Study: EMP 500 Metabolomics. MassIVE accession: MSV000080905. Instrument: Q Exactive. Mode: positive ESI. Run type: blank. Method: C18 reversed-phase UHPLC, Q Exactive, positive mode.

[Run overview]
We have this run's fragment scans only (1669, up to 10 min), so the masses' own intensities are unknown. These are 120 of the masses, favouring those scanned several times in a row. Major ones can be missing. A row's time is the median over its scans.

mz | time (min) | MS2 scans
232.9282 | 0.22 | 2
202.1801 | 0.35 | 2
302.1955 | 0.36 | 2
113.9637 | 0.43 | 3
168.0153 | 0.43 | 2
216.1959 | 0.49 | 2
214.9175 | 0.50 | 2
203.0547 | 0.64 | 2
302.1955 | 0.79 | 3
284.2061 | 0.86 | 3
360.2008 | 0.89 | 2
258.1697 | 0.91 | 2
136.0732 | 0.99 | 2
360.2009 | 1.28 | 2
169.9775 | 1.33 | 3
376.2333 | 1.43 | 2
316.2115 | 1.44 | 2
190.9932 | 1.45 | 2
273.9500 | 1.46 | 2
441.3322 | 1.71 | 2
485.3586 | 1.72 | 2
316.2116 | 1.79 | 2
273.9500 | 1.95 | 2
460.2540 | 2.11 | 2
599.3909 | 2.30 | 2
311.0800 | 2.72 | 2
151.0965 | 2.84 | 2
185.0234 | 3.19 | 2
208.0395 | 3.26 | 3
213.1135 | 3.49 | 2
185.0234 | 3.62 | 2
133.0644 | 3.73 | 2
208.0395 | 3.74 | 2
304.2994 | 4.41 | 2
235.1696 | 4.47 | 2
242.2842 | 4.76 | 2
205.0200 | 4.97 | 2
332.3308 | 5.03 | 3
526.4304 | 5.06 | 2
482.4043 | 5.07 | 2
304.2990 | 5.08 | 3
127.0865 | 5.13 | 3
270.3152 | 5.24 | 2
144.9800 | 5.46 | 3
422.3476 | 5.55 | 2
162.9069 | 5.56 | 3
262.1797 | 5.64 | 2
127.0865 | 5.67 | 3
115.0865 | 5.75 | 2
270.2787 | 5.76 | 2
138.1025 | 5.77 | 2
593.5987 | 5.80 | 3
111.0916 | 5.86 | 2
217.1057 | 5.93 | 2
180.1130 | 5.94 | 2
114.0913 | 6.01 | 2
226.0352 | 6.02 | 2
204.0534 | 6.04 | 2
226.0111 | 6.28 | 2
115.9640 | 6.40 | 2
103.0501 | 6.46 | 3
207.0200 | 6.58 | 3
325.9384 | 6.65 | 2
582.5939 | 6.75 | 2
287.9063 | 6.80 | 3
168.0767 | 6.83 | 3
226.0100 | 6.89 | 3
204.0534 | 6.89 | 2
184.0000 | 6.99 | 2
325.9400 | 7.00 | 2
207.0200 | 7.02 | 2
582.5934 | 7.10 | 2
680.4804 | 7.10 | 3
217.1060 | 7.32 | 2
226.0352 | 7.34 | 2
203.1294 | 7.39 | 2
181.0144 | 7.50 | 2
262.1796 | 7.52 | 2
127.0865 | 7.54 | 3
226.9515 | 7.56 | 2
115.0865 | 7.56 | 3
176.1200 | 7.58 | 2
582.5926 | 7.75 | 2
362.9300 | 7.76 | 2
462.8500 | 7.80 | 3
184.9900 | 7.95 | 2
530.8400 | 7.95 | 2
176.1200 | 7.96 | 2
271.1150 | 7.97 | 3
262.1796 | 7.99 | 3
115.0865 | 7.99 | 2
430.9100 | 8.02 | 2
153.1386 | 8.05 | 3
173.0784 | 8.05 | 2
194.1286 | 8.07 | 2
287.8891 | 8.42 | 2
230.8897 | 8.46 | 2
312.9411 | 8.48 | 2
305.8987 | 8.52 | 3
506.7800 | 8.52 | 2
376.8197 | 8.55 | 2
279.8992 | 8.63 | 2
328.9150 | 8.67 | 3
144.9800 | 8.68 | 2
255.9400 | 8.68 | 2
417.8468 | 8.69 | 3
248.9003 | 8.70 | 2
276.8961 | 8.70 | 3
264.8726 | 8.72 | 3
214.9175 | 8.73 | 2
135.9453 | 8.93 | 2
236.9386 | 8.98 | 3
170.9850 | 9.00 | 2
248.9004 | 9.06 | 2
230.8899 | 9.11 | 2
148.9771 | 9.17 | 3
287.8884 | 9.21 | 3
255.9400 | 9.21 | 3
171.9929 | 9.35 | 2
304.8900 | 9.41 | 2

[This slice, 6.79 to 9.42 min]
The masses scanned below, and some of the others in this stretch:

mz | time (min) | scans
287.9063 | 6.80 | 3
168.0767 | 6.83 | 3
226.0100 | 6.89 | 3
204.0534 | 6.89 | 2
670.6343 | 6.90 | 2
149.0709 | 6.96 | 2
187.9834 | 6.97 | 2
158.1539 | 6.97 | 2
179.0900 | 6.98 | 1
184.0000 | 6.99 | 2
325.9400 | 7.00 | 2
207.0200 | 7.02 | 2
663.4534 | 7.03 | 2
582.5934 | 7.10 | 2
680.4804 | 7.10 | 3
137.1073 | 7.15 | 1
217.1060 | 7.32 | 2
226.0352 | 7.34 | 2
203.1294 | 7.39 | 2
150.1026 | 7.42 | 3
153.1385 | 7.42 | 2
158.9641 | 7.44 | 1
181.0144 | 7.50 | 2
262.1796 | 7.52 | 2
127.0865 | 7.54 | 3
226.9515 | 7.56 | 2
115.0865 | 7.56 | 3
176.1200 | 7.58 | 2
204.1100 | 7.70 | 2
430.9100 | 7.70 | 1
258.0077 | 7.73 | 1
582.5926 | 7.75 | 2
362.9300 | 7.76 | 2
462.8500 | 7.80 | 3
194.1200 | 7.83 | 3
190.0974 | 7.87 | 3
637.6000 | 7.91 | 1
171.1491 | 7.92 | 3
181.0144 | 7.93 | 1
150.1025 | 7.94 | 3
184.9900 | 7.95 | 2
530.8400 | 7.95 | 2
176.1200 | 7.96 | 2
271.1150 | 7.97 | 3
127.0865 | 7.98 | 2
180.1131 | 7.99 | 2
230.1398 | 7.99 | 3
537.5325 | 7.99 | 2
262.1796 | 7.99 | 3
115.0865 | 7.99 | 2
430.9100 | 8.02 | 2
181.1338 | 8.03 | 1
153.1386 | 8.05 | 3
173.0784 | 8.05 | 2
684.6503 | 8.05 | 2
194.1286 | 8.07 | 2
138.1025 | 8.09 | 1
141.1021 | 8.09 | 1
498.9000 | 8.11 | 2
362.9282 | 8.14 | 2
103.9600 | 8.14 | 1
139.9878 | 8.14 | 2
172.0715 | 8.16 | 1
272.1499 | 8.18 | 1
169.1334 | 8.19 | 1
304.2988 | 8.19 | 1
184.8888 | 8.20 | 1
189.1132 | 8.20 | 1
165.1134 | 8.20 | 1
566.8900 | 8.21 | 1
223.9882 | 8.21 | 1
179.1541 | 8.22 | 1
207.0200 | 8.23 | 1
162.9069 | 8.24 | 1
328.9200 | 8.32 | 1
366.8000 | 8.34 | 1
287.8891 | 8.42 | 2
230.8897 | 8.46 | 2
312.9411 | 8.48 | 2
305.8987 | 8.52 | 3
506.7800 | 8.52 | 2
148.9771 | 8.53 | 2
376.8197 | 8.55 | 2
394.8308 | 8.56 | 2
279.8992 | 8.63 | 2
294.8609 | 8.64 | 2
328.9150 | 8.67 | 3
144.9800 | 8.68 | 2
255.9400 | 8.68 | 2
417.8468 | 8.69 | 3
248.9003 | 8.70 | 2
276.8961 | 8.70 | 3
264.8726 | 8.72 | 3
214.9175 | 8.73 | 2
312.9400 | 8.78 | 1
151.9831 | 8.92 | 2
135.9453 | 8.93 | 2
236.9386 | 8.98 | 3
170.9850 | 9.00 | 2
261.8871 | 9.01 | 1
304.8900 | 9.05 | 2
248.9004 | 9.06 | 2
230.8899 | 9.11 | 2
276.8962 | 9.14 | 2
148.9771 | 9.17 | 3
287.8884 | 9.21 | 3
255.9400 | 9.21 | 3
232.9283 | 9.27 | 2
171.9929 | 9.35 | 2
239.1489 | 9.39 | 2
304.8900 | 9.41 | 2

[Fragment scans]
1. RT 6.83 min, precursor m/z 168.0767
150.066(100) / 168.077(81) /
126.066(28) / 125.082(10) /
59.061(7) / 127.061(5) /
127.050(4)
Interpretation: Ion C7H10N3O2+, likely [M+H]+ of C7H9N3O2; structure open. Confidence 0.97.
Fragment ions: 59.061 C2H7N2+; 126.066 C5H8N3O+ (C2H2O lost); 127.050 C5H7N2O2+ (C2H3N lost); 150.066 C7H8N3O+ (H2O lost); 168.077 precursor
Candidates for C7H9N3O2 [M+H]+, with the chance of each: N-(6-methoxypyrimidin-4-yl)acetamide, COc1cc(NC(C)=O)ncn1 (6%); CC(=O)c1c(N)nc(C)[nH]c1=O (in silico) (4%); N-(2-methyl-6-oxo-1H-pyrimidin-4-yl)acetamide, CC(=O)Nc1cc(=O)[nH]c(C)n1 (in silico) (3%); other (87%)

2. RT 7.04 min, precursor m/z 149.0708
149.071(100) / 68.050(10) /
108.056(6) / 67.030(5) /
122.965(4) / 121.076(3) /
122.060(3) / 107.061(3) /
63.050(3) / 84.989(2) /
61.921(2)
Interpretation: Ion C8H9N2O+, likely [M+H]+ of C8H8N2O; structure open. Confidence 0.72.
Fragment ions: 67.030 C3H3N2+ (C5H6O lost); 68.050 C4H6N+ (C4H3NO lost); 107.061 C6H7N2+ (C2H2O lost); 108.056 C7H8O+•; 121.076 C7H9N2+ (CO lost); 122.060 C7H8NO+ (HCN lost); 149.071 precursor

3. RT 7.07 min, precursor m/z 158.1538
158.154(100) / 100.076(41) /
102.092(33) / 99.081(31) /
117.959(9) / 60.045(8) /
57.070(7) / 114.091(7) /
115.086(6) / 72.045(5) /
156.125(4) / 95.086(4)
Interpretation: Ion C9H20NO+, likely [M+H]+ of C9H19NO; structure open. Confidence 0.92.
Fragment ions: 57.070 C4H9+; 60.045 C2H6NO+ (C7H14 lost); 72.045 C3H6NO+ (C6H14 lost); 95.086 C7H11+; 99.081 C6H11O+ (C3H9N lost); 100.076 C5H10NO+ (C4H10 lost); 102.092 C5H12NO+ (C4H8 lost); 114.091 C6H12NO+ (C3H8 lost); 158.154 precursor
Candidates for C9H19NO [M+H]+, with the chance of each: N,N-dibutylformamide, CCCCN(C=O)CCCC (8%); N-heptylacetamide, CCCCCCCNC(C)=O (5%); 3-methyl-N-propylpentanamide, CCCNC(=O)CC(C)CC (5%); other (82%)

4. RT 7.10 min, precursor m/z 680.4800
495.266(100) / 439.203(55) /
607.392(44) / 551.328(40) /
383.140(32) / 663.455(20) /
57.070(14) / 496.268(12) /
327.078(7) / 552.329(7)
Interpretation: Likely Tris(2,4-di-tert-butylphenyl)phosphate, CC(C)(C)c1ccc(OP(=O)(Oc2ccc(C(C)(C)C)cc2C(C)(C)C)Oc2ccc(C(C)(C)C)cc2C(C)(C)C)c(C(C)(C)C)c1 (C42H63O4P, [M+NH4]+). Confidence 0.86. Class: Organic phosphoric acids and derivatives.
Fragment ions: 57.070 C4H9+ from *C(C)(C)C; 327.078 C18H16O4P+; 383.140 C22H24O4P+; 439.203 C26H32O4P+; 495.266 C30H40O4P+; 551.328 C34H48O4P+; 607.392 C38H56O4P+ (C4H11N lost); 663.455 C42H64O4P+ (NH3 lost)
Candidates for C42H63O4P [M+NH4]+, with the chance of each: Tris(2,4-di-tert-butylphenyl)phosphate, CC(C)(C)c1ccc(OP(=O)(Oc2ccc(C(C)(C)C)cc2C(C)(C)C)Oc2ccc(C(C)(C)C)cc2C(C)(C)C)c(C(C)(C)C)c1 (86%); other (14%)

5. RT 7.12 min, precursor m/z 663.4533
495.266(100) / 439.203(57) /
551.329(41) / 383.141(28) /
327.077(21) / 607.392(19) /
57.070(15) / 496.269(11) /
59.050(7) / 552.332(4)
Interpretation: Elutes with scan 4, and together they fit one molecule, C42H63O4P, as [M+NH4]+ there and [M+H]+ here. That would make the ion C42H64O4P+.
Fragment ions: 57.070 C4H9+; 59.050 C3H7O+; 327.077 C18H16O4P+; 383.141 C22H24O4P+; 439.203 C26H32O4P+; 495.266 C30H40O4P+; 551.329 C34H48O4P+; 607.392 C38H56O4P+ (C4H8 lost)

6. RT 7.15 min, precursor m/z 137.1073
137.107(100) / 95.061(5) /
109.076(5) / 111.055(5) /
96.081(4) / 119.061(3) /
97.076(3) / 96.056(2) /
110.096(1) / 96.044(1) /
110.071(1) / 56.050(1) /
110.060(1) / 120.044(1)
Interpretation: Composition C8H13N2+; not identified further. Confidence 0.98.
Fragment ions: 56.050 C3H6N+ (C5H7N lost); 95.061 C5H7N2+ (C3H6 lost); 96.081 C6H10N+ (C2H3N lost); 97.076 C5H9N2+ (C3H4 lost); 109.076 C6H9N2+ (C2H4 lost); 110.096 C7H12N+ (HCN lost); 137.107 precursor

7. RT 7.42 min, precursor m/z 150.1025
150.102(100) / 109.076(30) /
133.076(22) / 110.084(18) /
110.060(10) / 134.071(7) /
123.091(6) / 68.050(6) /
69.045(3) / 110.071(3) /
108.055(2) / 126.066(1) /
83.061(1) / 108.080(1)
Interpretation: Composition C8H12N3+; not identified further. Confidence 1.00.
Fragment ions: 68.050 C4H6N+ (C4H6N2 lost); 69.045 C3H5N2+ (C5H7N lost); 83.061 C4H7N2+ (C4H5N lost); 108.055 C5H6N3+ (C3H6 lost); 108.080 C7H10N+ (CH2N2 lost); 109.076 C6H9N2+ (C2H3N lost); 110.071 C5H8N3+ (C3H4 lost); 123.091 C7H11N2+ (HCN lost); 133.076 C8H9N2+ (NH3 lost); 134.071 C7H8N3+ (CH4 lost); 150.102 precursor

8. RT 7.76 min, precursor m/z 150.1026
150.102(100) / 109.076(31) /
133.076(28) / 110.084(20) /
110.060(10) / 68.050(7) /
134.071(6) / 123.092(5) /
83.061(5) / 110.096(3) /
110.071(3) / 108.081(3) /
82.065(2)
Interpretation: Composition C8H12N3+; not identified further. Confidence 1.00.
Fragment ions: 68.050 C4H6N+ (C4H6N2 lost); 82.065 C5H8N+ (C3H4N2 lost); 83.061 C4H7N2+ (C4H5N lost); 108.081 C7H10N+ (CH2N2 lost); 109.076 C6H9N2+ (C2H3N lost); 110.071 C5H8N3+ (C3H4 lost); 110.096 C7H12N+ (CN2 lost); 123.092 C7H11N2+ (HCN lost); 133.076 C8H9N2+ (NH3 lost); 134.071 C7H8N3+ (CH4 lost); 150.102 precursor

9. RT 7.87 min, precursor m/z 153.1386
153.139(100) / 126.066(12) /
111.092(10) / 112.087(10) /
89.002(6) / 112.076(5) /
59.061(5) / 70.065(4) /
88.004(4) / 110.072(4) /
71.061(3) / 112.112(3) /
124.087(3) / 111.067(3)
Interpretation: Ion formula probably C9H17N2+.

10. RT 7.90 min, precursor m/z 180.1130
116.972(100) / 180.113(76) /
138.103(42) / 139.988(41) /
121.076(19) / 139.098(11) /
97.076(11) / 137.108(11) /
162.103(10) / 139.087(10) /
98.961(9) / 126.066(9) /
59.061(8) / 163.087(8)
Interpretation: Ion C9H14N3O+, likely [M+H]+ of C9H13N3O; structure open.

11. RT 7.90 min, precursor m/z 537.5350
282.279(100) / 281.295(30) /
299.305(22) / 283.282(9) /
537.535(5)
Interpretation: Tentatively N-[2-(hexadecanoylamino)ethyl]hexadecanamide, CCCCCCCCCCCCCCCC(=O)NCCNC(=O)CCCCCCCCCCCCCCC or a related isomer (C34H68N2O2, [M+H]+). Confidence 0.68. Class: Fatty Acyls.
Fragment ions: 281.295 C18H37N2+; 282.279 C18H36NO+; 299.305 C18H39N2O+; 537.535 precursor

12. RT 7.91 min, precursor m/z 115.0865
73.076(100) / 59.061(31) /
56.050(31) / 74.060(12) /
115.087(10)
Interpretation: Ion C5H11N2O+, likely [M+H]+ of C5H10N2O; structure open. Confidence 0.90.
Fragment ions: 56.050 C3H6N+ (C2H5NO lost); 59.061 C2H7N2+ (C3H4O lost); 73.076 C3H9N2+ (C2H2O lost); 74.060 C3H8NO+ (C2H3N lost); 115.087 precursor
Candidates for C5H10N2O [M+H]+, with the chance of each: N-(1-aminopropylidene)acetamide, CCC(N)=NC(C)=O (10%); N-ethanimidoyl-N-methylacetamide, CC(=N)N(C)C(C)=O (5%); other (85%)

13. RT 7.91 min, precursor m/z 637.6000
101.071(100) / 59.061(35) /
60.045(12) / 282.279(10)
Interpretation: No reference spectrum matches. Candidate ion formulas, none certain: C43H77N2O+, score 0.27. Low-mass fragments fit 101.071 C4H9N2O+, 60.045 C2H6NO+, 59.061 C2H7N2+.

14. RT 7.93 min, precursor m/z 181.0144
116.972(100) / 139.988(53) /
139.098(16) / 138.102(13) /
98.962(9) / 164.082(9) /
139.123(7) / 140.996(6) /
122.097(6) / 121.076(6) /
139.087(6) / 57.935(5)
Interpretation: Reads as nickel adduct ion (NiC6H9N3+). Confidence 0.54.

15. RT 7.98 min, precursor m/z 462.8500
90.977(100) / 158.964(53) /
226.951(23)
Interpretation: Reads as salt cluster ion (C4H8O10Cl2Na6K+). Confidence 0.87.

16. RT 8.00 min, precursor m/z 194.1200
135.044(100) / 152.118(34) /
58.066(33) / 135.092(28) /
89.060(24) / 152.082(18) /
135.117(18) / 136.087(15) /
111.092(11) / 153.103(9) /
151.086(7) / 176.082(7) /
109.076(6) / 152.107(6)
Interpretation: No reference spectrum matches. No confident formula. Low-mass fragments fit 89.060 C4H9O2+, 58.066 C3H8N+. Possible markers: 89.060 (polyethylene glycol unit).

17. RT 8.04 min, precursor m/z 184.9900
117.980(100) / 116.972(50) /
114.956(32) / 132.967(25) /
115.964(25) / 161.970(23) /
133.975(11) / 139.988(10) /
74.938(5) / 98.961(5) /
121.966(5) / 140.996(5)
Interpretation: Reads as inorganic or metal-containing ion. Confidence 0.80.

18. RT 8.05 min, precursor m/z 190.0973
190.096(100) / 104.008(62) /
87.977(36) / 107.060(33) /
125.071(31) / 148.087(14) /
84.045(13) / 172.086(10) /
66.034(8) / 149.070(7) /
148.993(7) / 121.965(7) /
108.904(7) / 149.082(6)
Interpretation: Ion formula probably C10H12N3O+.

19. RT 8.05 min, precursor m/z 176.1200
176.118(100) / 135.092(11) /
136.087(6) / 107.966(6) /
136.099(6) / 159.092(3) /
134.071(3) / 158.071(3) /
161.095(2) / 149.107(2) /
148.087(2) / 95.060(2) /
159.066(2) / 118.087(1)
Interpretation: Ion formula probably C10H14N3+. Confidence 0.89.
Fragment ions: 95.060 C5H7N2+ (C5H7N lost); 134.071 C7H8N3+ (C3H6 lost); 135.092 C8H11N2+ (C2H3N lost); 136.087 C7H10N3+ (C3H4 lost); 136.099 C8H12N2+•; 148.087 C8H10N3+ (C2H4 lost); 149.107 C9H13N2+ (HCN lost); 159.092 C10H11N2+ (NH3 lost); 161.095 C9H11N3+•; 176.118 precursor

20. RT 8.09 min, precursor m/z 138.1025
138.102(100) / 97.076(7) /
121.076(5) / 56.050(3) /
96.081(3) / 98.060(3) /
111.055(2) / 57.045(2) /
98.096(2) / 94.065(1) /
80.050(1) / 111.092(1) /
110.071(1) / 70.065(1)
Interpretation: Composition C7H12N3+; not identified further. Confidence 1.00.
Fragment ions: 56.050 C3H6N+ (C4H6N2 lost); 57.045 C2H5N2+ (C5H7N lost); 70.065 C4H8N+ (C3H4N2 lost); 80.050 C5H6N+ (C2H6N2 lost); 94.065 C6H8N+ (CH4N2 lost); 96.081 C6H10N+ (CH2N2 lost); 97.076 C5H9N2+ (C2H3N lost); 98.096 C6H12N+ (CN2 lost); 110.071 C5H8N3+ (C2H4 lost); 111.092 C6H11N2+ (HCN lost); 121.076 C7H9N2+ (NH3 lost); 138.102 precursor

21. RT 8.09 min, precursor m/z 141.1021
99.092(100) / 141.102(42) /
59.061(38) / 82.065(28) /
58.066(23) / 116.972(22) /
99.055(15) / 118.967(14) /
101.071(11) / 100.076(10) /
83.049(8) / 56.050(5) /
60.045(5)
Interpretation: Ion C7H13N2O+, likely [M+H]+ of C7H12N2O; structure open. Confidence 0.82.
Fragment ions: 56.050 C3H6N+ (C4H7NO lost); 58.066 C3H8N+ (C4H5NO lost); 59.061 C2H7N2+ (C5H6O lost); 60.045 C2H6NO+ (C5H7N lost); 82.065 C5H8N+ (C2H5NO lost); 83.049 C5H7O+ (C2H6N2 lost); 99.055 C4H7N2O+ (C3H6 lost); 99.092 C5H11N2+ (C2H2O lost); 100.076 C5H10NO+ (C2H3N lost); 101.071 C4H9N2O+ (C3H4 lost); 141.102 precursor

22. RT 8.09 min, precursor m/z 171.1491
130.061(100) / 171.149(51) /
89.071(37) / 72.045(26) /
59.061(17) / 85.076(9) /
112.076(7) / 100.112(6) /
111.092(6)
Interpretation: Ion C9H19N2O+, likely [M+H]+ of C9H18N2O; structure open.

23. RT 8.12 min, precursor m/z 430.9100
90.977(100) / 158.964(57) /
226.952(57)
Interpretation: Reads as salt cluster ion. Confidence 0.80.

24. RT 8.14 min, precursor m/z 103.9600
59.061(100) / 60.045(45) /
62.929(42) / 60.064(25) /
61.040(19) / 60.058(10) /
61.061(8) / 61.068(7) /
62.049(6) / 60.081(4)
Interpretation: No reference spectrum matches. No confident formula.

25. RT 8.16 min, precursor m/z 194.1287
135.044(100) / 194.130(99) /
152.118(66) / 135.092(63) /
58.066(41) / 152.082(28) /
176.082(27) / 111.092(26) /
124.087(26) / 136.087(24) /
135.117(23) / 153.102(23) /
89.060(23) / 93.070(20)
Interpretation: Ion C10H16N3O+, likely [M+H]+ of C10H15N3O; structure open. Confidence 0.83.
Fragment ions: 58.066 C3H8N+; 93.070 C7H9+; 111.092 C6H11N2+ (C4H5NO lost); 124.087 C6H10N3+ (C4H6O lost); 135.092 C8H11N2+ (C2H5NO lost); 136.087 C7H10N3+ (C3H6O lost); 152.082 C7H10N3O+ (C3H6 lost); 152.118 C8H14N3+ (C2H2O lost); 153.102 C8H13N2O+ (C2H3N lost); 194.130 precursor

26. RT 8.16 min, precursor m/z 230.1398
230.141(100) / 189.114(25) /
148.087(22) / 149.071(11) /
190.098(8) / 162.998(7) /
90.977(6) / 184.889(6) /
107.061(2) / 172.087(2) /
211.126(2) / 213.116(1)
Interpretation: Ion formula probably C12H16N5+. Confidence 0.81. Class: Diazines.
Fragment ions: 107.061 C6H7N2+; 148.087 C8H10N3+ (C4H6N2 lost); 172.087 C10H10N3+ (C2H6N2 lost); 189.114 C10H13N4+ (C2H3N lost); 230.141 precursor

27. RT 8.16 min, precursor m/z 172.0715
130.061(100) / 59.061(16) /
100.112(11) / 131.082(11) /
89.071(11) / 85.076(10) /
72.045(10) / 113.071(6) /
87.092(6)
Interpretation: Ion C6H10N3O3+, likely [M+H]+ of C6H9N3O3; structure open. Confidence 0.98.
Fragment ions: 59.061 C2H7N2+; 72.045 C3H6NO+; 85.076 C4H9N2+ (C2HNO3 lost); 89.071 C3H9N2O+ (C3HNO2 lost); 113.071 C5H9N2O+ (CHNO2 lost); 130.061 C4H8N3O2+ (C2H2O lost)
Candidates for C6H9N3O3 [M+H]+, with the chance of each: CC(=O)NC1CNC(=O)NC1=O (in silico) (9%); N-(4-methyl-2,5-dioxoimidazolidin-4-yl)acetamide, CC(=O)NC1(C)NC(=O)NC1=O (8%); N-[(2,5-dioxoimidazolidin-4-yl)methyl]acetamide, CC(=O)NCC1NC(=O)NC1=O (7%); N-(3-methyl-2,5-dioxoimidazolidin-4-yl)acetamide, CC(=O)NC1C(=O)NC(=O)N1C (5%); other (71%)

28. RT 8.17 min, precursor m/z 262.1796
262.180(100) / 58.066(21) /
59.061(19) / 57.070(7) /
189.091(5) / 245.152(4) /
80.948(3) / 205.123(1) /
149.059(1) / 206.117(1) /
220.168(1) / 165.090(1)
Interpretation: Ion C16H24NO2+, likely [M+H]+ of C16H23NO2; structure open. A better scan would help confirm this. Confidence 0.77.
Fragment ions: 57.070 C4H9+; 58.066 C3H8N+; 149.059 C9H9O2+; 189.091 C12H13O2+ (C4H11N lost); 205.123 C13H17O2+ (C3H7N lost); 206.117 C12H16NO2+ (C4H8 lost); 245.152 C16H21O2+ (NH3 lost); 262.180 precursor

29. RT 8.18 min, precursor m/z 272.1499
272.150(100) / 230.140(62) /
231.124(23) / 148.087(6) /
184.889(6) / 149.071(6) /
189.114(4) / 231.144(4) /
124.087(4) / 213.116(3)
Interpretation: Composition C14H18N5O+; not identified further. This ion alone may not settle the call. Confidence 0.94.
Fragment ions: 124.087 C6H10N3+; 148.087 C8H10N3+; 149.071 C8H9N2O+; 189.114 C10H13N4+ (C4H5NO lost); 230.140 C12H16N5+ (C2H2O lost); 231.124 C12H15N4O+ (C2H3N lost); 272.150 precursor

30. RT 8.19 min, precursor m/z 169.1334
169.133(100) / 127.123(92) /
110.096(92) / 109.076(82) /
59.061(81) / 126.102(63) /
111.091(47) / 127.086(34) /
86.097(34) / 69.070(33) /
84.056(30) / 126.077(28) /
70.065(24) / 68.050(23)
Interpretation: Ion C9H17N2O+, likely [M+H]+ of C9H16N2O; structure open. Confidence 0.82.
Fragment ions: 59.061 C2H7N2+; 68.050 C4H6N+; 69.070 C5H9+; 70.065 C4H8N+ (C5H9NO lost); 86.097 C5H12N+ (C4H5NO lost); 109.076 C6H9N2+ (C3H8O lost); 110.096 C7H12N+ (C2H5NO lost); 111.091 C6H11N2+ (C3H6O lost); 127.086 C6H11N2O+ (C3H6 lost); 127.123 C7H15N2+ (C2H2O lost); 169.133 precursor

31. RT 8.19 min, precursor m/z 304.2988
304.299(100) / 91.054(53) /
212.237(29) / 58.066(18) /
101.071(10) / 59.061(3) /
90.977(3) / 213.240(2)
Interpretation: Benzododecinium, CCCCCCCCCCCC[N+](C)(C)Cc1ccccc1 or a close isomer (C21H38N, [M]+). Confidence 0.96. Class: Benzene and substituted derivatives.
Fragment ions: 58.066 C3H8N+; 91.054 C7H7+; 212.237 C14H30N+ (C7H8 lost); 304.299 precursor
Candidates for C21H38N [M]+, with the chance of each: Benzododecinium, CCCCCCCCCCCC[N+](C)(C)Cc1ccccc1 (49%); other (51%)

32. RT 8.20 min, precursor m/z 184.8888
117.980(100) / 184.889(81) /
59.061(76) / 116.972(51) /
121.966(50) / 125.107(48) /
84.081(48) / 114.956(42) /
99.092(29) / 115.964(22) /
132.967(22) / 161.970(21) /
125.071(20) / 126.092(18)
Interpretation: Reads as inorganic or metal-containing ion. A better scan would help confirm this. Confidence 0.78.

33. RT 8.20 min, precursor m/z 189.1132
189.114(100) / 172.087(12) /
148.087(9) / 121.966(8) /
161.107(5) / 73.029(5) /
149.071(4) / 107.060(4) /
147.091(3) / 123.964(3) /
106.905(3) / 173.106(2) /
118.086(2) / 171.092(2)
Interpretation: Composition C10H13N4+; not identified further. Possibly formed in the source.

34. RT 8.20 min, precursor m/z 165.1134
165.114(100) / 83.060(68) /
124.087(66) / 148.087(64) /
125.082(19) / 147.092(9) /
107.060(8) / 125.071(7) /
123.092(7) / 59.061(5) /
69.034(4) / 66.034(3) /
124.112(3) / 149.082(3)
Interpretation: Composition C8H13N4+; not identified further. Confidence 1.00.
Fragment ions: 59.061 C2H7N2+; 66.034 C4H4N+ (C4H9N3 lost); 83.060 C4H7N2+ (C4H6N2 lost); 107.060 C6H7N2+ (C2H6N2 lost); 123.092 C7H11N2+ (CH2N2 lost); 124.087 C6H10N3+ (C2H3N lost); 125.082 C5H9N4+ (C3H4 lost); 148.087 C8H10N3+ (NH3 lost); 149.082 C7H9N4+ (CH4 lost); 165.114 precursor

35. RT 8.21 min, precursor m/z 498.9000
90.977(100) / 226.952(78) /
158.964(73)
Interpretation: Reads as salt cluster ion. Confidence 0.96.

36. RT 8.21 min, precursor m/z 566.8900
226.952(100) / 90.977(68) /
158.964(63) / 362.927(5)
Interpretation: Reads as salt cluster ion. Confidence 0.80.

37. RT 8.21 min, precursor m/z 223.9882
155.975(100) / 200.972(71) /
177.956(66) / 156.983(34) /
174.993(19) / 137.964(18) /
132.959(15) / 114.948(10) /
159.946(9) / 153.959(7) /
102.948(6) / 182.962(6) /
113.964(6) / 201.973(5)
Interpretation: Reads as inorganic or metal-containing ion. Confidence 0.80.

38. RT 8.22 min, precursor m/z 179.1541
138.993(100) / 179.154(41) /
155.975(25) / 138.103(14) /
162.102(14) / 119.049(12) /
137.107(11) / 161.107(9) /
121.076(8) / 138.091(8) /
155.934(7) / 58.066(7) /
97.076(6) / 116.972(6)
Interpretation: Ion formula probably C11H19N2+. The call may need more than this one scan.

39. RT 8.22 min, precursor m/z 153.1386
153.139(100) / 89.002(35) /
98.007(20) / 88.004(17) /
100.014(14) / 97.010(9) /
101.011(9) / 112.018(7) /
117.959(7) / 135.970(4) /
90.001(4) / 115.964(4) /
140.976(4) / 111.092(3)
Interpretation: Ion formula probably C9H17N2+. A better scan would help confirm this.

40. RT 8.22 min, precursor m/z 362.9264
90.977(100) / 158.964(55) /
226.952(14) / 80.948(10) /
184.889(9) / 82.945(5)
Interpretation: Reads as salt cluster ion. Confidence 0.94.

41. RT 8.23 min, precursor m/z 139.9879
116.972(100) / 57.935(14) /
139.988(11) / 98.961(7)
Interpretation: Reads as nickel adduct ion (NiC4H6N2+). Confidence 0.60.

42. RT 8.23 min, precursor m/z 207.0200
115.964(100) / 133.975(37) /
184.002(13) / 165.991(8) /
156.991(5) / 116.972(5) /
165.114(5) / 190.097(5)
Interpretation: Reads as inorganic or metal-containing ion. A better scan would help confirm this. Confidence 0.78.

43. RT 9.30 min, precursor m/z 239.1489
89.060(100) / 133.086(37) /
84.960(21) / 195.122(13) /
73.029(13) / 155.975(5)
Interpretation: Composition C10H23O6+; not identified further. Confidence 1.00. Class: Organooxygen compounds. Possibly formed in the source.
Fragment ions: 73.029 C3H5O2+; 89.060 C4H9O2+; 133.086 C6H13O3+; 195.122 C8H19O5+ (C2H4O lost)

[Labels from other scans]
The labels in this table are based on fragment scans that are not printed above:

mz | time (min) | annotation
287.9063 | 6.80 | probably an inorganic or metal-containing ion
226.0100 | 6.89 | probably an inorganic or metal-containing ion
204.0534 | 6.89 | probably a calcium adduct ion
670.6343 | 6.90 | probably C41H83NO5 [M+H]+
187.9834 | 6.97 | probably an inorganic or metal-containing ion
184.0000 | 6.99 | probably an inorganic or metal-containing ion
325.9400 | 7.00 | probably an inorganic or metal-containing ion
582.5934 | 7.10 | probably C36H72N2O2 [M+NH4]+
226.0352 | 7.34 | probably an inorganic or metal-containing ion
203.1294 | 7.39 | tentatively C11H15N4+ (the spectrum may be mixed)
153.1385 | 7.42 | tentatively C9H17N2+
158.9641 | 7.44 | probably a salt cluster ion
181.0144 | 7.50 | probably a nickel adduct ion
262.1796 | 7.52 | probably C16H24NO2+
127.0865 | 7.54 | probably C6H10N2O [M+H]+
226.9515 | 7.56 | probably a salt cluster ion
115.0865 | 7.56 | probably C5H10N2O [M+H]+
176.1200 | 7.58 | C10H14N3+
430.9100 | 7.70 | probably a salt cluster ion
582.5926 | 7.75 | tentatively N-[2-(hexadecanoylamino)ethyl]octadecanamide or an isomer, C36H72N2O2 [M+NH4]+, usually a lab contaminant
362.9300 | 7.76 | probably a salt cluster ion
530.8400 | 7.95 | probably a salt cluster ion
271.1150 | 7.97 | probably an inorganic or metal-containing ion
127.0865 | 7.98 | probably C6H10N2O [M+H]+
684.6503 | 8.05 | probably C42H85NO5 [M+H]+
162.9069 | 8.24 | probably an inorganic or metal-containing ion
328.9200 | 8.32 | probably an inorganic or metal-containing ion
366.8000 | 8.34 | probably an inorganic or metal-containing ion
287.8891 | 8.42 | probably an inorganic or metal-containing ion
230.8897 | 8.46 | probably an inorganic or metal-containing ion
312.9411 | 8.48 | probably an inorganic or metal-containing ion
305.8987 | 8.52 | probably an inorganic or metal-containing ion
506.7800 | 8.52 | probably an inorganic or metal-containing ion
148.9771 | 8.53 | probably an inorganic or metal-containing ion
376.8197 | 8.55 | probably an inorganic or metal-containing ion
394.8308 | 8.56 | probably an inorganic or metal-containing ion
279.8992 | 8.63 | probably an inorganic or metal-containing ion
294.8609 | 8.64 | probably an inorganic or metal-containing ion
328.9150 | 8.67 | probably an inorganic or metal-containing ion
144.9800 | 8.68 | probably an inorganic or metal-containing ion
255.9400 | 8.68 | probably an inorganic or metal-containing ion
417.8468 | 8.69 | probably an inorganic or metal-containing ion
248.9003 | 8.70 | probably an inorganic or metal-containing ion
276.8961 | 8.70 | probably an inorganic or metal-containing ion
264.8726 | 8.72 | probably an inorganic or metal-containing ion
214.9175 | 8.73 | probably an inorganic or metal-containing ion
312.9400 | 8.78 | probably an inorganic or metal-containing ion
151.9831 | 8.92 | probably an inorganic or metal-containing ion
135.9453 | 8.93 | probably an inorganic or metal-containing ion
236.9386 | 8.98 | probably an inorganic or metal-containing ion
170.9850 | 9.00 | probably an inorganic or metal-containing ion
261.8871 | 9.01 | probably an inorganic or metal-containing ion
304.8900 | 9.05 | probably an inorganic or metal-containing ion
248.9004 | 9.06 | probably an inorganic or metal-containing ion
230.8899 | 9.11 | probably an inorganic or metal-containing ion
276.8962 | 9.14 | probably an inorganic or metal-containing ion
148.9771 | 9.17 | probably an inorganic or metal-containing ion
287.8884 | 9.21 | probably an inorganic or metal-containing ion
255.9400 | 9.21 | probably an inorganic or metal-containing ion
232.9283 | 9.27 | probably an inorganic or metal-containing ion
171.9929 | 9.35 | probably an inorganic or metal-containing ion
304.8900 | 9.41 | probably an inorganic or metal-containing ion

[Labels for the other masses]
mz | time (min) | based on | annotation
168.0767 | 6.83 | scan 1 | probably C7H9N3O2 [M+H]+
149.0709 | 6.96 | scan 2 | probably C8H8N2O [M+H]+
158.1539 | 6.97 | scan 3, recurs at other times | probably C9H19NO [M+H]+ (perhaps background, or a peak's tail)
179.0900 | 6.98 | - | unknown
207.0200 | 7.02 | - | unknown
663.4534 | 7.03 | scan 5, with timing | probably [M+H]+ of the molecule that gives 680.4804 (likely Tris(2,4-di-tert-butylphenyl)phosphate), usually a lab contaminant
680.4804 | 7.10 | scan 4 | likely Tris(2,4-di-tert-butylphenyl)phosphate, C42H63O4P [M+NH4]+, usually a lab contaminant
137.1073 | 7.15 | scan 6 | C8H13N2+
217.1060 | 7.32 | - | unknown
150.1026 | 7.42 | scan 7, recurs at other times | C8H12N3+ (perhaps background, or a peak's tail)
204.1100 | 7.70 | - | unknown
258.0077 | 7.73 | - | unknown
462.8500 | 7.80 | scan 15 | probably a salt cluster ion
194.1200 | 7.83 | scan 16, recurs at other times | unknown (perhaps background, or a peak's tail)
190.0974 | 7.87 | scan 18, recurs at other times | tentatively C10H12N3O+ (perhaps background, or a peak's tail)
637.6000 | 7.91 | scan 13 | unknown
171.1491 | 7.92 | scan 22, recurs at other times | probably C9H18N2O [M+H]+ (perhaps background, or a peak's tail)
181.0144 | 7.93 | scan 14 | probably a nickel adduct ion
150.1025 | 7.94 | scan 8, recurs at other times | C8H12N3+ (perhaps background, or a peak's tail)
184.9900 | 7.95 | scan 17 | probably an inorganic or metal-containing ion
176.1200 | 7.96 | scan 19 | tentatively C10H14N3+
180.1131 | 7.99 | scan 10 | probably C9H13N3O [M+H]+
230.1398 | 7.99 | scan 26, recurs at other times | tentatively C12H16N5+ (perhaps background, or a peak's tail)
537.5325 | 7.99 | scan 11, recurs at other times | tentatively N-[2-(hexadecanoylamino)ethyl]hexadecanamide or an isomer, C34H68N2O2 [M+H]+, usually a lab contaminant (perhaps background, or a peak's tail)
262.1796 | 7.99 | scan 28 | probably C16H23NO2 [M+H]+
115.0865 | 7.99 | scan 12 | probably C5H10N2O [M+H]+
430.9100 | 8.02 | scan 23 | probably a salt cluster ion
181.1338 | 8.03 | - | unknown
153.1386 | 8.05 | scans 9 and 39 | tentatively C9H17N2+
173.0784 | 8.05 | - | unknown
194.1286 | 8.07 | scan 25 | probably C10H15N3O [M+H]+
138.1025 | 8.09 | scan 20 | C7H12N3+
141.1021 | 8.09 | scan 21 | probably C7H12N2O [M+H]+
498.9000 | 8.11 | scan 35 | probably a salt cluster ion
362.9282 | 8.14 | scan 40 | probably a salt cluster ion
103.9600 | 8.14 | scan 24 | unknown
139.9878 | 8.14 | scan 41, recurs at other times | probably a nickel adduct ion (perhaps background, or a peak's tail)
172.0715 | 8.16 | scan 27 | probably C6H9N3O3 [M+H]+
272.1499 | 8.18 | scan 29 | probably C14H18N5O+
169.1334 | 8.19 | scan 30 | probably C9H16N2O [M+H]+
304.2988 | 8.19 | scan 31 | Benzododecinium or an isomer, C21H38N [M]+, usually a lab contaminant
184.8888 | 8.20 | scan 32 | probably an inorganic or metal-containing ion
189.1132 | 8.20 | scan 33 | probably C10H13N4+
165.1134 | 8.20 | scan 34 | C8H13N4+
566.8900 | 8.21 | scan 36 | probably a salt cluster ion
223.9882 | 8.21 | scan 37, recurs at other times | probably an inorganic or metal-containing ion (perhaps background, or a peak's tail)
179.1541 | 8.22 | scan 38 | tentatively C11H19N2+
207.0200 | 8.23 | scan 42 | probably an inorganic or metal-containing ion
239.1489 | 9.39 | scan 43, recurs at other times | C10H23O6+ (perhaps background, or a peak's tail)

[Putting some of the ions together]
- At 7.10 min, 2 masses probably come from one molecule, likely Tris(2,4-di-tert-butylphenyl)phosphate (C42H63O4P), usually a lab contaminant: 680.4804 [M+NH4]+ and 663.4534 [M+H]+.